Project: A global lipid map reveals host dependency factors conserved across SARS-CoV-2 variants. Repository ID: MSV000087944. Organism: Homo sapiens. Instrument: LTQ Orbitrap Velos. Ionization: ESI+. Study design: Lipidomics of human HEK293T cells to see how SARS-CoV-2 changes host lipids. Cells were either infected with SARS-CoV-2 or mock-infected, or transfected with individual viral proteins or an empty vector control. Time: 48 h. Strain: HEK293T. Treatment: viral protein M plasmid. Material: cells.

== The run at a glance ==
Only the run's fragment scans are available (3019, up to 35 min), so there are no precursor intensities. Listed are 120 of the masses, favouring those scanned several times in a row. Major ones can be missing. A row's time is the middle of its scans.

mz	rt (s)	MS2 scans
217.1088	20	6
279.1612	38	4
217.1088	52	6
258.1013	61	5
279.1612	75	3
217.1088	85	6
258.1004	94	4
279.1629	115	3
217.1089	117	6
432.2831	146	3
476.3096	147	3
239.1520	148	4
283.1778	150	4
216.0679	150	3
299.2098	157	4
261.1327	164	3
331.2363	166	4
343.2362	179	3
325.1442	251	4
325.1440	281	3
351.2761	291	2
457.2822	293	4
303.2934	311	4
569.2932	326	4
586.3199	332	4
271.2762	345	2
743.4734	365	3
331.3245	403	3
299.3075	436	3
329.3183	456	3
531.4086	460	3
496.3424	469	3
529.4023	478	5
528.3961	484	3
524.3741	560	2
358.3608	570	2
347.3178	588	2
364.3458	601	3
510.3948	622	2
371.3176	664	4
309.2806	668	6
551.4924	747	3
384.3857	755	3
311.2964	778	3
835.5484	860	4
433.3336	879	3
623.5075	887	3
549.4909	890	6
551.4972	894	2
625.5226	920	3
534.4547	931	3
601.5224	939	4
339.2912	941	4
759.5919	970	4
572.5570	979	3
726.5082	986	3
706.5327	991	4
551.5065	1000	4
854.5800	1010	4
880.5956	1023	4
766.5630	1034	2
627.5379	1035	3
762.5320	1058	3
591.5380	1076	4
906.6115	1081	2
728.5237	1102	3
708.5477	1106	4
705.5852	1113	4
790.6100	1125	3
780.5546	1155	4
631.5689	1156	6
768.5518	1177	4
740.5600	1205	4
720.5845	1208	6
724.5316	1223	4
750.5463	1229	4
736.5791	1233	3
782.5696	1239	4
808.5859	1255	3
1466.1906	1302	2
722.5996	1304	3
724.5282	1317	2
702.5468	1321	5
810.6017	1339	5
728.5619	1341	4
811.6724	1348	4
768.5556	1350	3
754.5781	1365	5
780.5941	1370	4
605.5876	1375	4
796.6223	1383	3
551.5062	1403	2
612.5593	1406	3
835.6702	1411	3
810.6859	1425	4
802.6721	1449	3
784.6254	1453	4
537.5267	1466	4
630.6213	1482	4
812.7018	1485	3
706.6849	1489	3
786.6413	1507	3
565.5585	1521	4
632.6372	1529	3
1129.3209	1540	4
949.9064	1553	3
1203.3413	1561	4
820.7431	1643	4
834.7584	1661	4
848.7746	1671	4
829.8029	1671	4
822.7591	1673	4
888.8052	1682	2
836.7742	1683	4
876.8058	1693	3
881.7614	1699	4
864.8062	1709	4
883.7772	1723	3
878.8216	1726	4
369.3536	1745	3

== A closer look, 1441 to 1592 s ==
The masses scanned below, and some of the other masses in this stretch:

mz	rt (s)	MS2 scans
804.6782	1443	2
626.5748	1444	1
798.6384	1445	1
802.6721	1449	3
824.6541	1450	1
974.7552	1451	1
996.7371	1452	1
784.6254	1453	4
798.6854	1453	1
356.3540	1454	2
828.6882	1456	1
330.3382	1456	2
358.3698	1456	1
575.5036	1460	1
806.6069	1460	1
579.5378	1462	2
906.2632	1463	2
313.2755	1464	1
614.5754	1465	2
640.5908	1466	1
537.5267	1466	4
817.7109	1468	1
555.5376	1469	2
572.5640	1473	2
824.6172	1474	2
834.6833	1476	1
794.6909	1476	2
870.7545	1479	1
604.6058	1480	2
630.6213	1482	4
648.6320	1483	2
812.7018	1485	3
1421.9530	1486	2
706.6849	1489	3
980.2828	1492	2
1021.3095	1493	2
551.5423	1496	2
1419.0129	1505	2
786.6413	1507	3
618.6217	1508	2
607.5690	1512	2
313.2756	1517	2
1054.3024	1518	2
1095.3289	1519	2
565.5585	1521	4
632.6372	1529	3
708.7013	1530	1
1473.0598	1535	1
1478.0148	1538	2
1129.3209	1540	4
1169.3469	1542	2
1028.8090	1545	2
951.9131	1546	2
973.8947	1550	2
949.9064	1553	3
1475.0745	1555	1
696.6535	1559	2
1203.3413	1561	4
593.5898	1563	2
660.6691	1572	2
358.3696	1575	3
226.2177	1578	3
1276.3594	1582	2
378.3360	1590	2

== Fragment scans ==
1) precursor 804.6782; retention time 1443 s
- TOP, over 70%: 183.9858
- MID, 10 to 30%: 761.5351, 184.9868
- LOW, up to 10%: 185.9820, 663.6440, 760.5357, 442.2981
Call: Best ion formula, uncertain: C46H93NO7P+. What was isolated is the M+2 isotope of that ion.

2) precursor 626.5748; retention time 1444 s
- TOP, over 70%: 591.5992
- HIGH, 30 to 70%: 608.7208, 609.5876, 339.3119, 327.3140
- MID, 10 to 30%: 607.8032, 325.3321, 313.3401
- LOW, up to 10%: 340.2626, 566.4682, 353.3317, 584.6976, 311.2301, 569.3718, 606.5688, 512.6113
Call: Best ion formula, uncertain: C38H76NO5+. This scan alone may not settle the call. Much of the strong signal is not assigned to this ion.

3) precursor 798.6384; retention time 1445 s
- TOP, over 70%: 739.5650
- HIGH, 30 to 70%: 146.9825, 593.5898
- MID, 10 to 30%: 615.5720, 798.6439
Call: Probably PC O-36:0, C44H90NO7P, as [M+Na]+. Confidence 0.76.
Annotated peaks: 146.9825 C2H5NaO4P+; 593.5898 C39H77O3+; 615.5720 C39H76NaO3+; 739.5650 C41H81NaO7P+ (C3H9N lost); 798.6439 C44H90NNaO7P+ precursor

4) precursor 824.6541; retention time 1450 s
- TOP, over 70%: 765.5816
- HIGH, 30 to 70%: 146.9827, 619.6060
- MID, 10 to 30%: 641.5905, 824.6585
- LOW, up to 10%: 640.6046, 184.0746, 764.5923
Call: Best ion formula, uncertain: C46H92NNaO7P+. Confidence 0.64.
Annotated peaks: 146.9827 C2H5NaO4P+; 619.6060 C41H79O3+; 641.5905 C43H77O3+; 765.5816 C43H83NaO7P+ (C3H9N lost); 824.6585 C46H92NNaO7P+ precursor

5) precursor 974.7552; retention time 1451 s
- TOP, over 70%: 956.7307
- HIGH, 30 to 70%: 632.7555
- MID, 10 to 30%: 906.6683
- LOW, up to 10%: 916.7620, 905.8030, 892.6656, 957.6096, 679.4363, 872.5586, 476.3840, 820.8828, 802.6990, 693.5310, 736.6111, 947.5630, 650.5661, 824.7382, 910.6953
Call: Best ion formula, uncertain: C54H104NO13+. This scan alone may not settle the call.

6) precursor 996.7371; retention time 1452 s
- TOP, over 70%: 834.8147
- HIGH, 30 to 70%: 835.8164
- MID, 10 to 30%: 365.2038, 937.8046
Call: Best ion formula, uncertain: C54H103NNaO13+. This scan alone may not settle the call.

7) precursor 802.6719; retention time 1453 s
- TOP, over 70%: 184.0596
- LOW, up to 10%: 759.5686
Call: Best ion formula, uncertain: C46H93NO7P+. This scan alone may not settle the call.

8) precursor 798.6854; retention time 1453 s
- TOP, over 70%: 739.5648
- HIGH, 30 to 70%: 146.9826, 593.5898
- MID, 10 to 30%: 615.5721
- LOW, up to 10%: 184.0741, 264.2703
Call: Best ion formula, uncertain: C47H92NO8+. This scan alone may not settle the call. Much of the strong signal is not assigned to this ion.

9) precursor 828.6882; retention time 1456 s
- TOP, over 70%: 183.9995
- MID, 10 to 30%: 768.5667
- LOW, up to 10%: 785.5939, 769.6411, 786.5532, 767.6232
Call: Best ion formula, uncertain: C48H95NO7P+. This scan alone may not settle the call.

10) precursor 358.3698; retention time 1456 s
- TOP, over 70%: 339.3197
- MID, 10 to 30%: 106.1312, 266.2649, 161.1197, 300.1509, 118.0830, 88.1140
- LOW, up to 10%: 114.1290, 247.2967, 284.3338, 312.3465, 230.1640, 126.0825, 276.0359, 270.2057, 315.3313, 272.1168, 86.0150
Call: Best ion formula, uncertain: C22H48NO2+. Much of the strong signal is not assigned to this ion.

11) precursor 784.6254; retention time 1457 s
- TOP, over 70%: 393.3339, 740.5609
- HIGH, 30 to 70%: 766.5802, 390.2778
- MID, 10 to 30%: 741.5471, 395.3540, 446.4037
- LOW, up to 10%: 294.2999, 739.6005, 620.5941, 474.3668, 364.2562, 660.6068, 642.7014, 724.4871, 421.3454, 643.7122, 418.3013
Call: Ion formula C45H87NO7P+; adduct and structure open.

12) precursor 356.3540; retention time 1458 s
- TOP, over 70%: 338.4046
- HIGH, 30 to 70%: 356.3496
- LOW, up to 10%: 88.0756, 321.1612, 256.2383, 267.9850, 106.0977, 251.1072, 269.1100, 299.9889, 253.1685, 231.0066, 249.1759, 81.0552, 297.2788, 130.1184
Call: Best ion formula, uncertain: C22H46NO2+. Much of the strong signal is not assigned to this ion.

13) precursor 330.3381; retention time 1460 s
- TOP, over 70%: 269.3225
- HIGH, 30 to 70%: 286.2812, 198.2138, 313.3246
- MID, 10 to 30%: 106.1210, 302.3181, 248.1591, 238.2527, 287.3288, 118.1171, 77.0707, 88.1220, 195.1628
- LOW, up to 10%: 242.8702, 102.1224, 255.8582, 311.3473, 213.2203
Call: Ion formula C20H44NO2+; adduct and structure open. Much of the strong signal is not assigned to this ion.

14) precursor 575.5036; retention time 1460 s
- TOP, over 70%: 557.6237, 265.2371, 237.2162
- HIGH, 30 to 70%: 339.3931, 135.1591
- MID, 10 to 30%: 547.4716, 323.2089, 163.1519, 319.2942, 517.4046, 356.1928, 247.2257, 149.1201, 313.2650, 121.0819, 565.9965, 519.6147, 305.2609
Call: Mass differences fit C2H4 to 547.4716.

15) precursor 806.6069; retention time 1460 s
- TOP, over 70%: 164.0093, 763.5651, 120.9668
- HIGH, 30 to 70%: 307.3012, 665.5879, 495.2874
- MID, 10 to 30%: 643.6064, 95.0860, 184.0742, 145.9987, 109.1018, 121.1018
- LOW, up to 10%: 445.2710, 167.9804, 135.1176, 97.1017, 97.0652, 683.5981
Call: Best ion formula, uncertain: C45H86NNaO7P+. Confidence 0.65.
Annotated peaks: 95.0860 C7H11+; 97.0652 C6H9O+; 97.1017 C7H13+; 109.1018 C8H13+; 121.1018 C9H13+; 135.1176 C10H15+; 145.9987 C2H6NNaO3P+; 164.0093 C2H8NNaO4P+; 307.3012 C21H39O+; 445.2710 C21H43NaO6P+; 495.2874 C25H45NaO6P+; 643.6064 C43H79O3+; 665.5879 C43H78NaO3+; 683.5981 C43H80NaO4+; 763.5651 C43H81NaO7P+ (C2H5N lost)

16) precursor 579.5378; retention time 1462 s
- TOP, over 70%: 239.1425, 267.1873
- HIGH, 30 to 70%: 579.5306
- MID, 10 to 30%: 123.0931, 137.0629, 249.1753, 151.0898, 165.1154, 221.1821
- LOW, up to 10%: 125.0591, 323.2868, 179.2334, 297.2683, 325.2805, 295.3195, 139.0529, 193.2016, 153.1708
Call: Ion formula C37H71O4+; adduct and structure open. This scan alone may not settle the call.

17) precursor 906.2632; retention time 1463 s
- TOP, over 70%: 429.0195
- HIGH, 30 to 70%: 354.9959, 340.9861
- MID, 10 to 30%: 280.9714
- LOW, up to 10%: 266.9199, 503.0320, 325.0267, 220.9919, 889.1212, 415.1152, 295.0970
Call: Reads as siloxane background ion. This scan alone may not settle the call. Confidence 0.93.

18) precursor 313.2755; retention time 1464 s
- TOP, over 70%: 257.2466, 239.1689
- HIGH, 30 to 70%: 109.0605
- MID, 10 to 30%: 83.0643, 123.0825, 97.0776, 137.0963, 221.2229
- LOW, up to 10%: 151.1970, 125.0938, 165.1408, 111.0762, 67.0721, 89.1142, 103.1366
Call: Ion formula C19H37O3+; adduct and structure open. This scan alone may not settle the call. Much of the strong signal is not assigned to this ion.

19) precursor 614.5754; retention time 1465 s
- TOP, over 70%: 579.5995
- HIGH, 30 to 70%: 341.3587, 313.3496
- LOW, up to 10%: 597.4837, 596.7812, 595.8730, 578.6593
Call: Best ion formula, uncertain: C37H76NO5+. Much of the strong signal is not assigned to this ion.

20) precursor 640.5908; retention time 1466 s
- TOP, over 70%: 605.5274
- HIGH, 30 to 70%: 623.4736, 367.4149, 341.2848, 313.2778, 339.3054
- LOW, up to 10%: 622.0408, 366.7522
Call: Best ion formula, uncertain: C39H78NO5+. Much of the strong signal is not assigned to this ion.

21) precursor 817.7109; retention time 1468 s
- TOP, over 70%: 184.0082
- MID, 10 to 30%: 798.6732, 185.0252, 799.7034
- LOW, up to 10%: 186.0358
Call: Best ion formula, uncertain: C55H93O4+. Much of the strong signal is not assigned to this ion.

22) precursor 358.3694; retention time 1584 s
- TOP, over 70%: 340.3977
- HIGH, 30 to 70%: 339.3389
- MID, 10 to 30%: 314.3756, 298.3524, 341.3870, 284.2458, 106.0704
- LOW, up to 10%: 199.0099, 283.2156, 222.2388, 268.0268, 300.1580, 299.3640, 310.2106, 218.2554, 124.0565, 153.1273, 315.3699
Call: Best ion formula, uncertain: C22H48NO2+.

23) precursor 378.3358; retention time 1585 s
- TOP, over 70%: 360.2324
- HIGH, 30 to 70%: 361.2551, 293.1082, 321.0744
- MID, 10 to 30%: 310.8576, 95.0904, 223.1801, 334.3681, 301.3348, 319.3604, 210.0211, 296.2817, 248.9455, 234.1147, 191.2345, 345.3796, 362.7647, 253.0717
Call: Best ion formula, uncertain: C22H45NNaO2+. This ion alone may not settle the call. Much of the strong signal is not assigned to this ion.

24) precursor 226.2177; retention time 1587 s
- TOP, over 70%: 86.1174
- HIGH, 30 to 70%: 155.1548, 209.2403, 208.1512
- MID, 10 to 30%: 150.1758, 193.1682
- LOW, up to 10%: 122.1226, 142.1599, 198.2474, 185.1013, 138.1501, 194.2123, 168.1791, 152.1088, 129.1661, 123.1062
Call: Best ion formula, uncertain: C14H28NO+. This scan alone may not settle the call. Much of the strong signal is not assigned to this ion.

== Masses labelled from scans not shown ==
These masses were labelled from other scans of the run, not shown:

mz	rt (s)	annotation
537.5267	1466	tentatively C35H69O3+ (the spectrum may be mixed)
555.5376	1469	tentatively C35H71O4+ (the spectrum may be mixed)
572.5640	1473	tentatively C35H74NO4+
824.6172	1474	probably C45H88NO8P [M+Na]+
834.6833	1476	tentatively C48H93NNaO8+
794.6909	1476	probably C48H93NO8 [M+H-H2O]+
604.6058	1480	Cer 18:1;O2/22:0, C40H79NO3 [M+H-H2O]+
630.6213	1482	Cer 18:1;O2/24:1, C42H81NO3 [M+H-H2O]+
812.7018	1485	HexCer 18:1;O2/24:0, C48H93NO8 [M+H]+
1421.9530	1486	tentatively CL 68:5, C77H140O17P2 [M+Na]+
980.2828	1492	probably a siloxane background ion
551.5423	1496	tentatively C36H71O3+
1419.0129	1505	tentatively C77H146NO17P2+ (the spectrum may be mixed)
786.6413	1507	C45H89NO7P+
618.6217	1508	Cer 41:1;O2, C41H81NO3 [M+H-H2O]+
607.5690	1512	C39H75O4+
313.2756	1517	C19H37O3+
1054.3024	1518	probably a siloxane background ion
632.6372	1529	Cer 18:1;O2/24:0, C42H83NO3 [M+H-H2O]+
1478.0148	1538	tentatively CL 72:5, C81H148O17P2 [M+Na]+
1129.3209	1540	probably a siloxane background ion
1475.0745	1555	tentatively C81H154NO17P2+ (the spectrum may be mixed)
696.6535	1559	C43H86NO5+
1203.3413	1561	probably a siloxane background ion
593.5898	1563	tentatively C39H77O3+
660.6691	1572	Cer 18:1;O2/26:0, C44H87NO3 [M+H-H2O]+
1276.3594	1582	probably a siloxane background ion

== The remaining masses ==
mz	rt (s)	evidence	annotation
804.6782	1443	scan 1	perhaps an isotope peak of C46H93NO7P+
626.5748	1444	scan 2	tentatively C38H76NO5+ (the spectrum may be mixed)
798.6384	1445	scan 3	likely PC O-36:0, C44H90NO7P [M+Na]+
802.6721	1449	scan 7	tentatively C46H93NO7P+
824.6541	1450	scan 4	tentatively C46H92NNaO7P+
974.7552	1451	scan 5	tentatively C54H104NO13+
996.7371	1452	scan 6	tentatively C54H103NNaO13+
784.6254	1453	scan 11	probably C45H87NO7P+
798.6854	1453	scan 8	tentatively C47H92NO8+ (the spectrum may be mixed)
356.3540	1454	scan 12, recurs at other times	tentatively C22H46NO2+ (the spectrum may be mixed) (perhaps background, or a peak's tail)
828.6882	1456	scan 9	tentatively C48H95NO7P+
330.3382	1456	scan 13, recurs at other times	probably C20H44NO2+ (the spectrum may be mixed) (perhaps background, or a peak's tail)
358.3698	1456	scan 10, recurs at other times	tentatively C22H48NO2+ (the spectrum may be mixed) (perhaps background, or a peak's tail)
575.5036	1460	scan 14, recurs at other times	unassigned (perhaps background, or a peak's tail)
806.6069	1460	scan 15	tentatively C45H86NNaO7P+
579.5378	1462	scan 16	probably C37H71O4+
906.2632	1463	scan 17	probably a siloxane background ion
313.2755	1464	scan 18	probably C19H37O3+ (the spectrum may be mixed)
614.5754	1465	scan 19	tentatively C37H76NO5+ (the spectrum may be mixed)
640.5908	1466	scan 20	tentatively C39H78NO5+ (the spectrum may be mixed)
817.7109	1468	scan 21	tentatively C55H93O4+ (the spectrum may be mixed)
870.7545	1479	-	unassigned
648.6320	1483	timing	probably [M+H]+ of the molecule that gives 630.6213 (Cer 18:1;O2/24:1)
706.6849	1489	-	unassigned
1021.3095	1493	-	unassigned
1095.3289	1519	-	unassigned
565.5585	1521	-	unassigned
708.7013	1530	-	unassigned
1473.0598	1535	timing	probably [M+NH4]+ of the molecule that gives 1478.0148 (tentatively CL 72:5)
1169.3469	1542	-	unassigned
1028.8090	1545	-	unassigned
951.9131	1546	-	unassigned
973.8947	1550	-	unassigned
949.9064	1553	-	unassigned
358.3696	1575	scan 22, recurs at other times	tentatively C22H48NO2+ (perhaps background, or a peak's tail)
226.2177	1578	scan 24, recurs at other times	tentatively C14H28NO+ (the spectrum may be mixed) (perhaps background, or a peak's tail)
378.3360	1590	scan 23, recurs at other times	tentatively C22H45NNaO2+ (the spectrum may be mixed) (perhaps background, or a peak's tail)

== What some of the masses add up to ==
- At 1482 s, 2 masses probably come from one molecule, Cer 18:1;O2/24:1 (C42H81NO3): 630.6213 [M+H-H2O]+ and 648.6320 [M+H]+.
- At 1538 s, 2 masses probably come from one molecule, tentatively CL 72:5 (C81H148O17P2): 1478.0148 [M+Na]+ and 1473.0598 [M+NH4]+.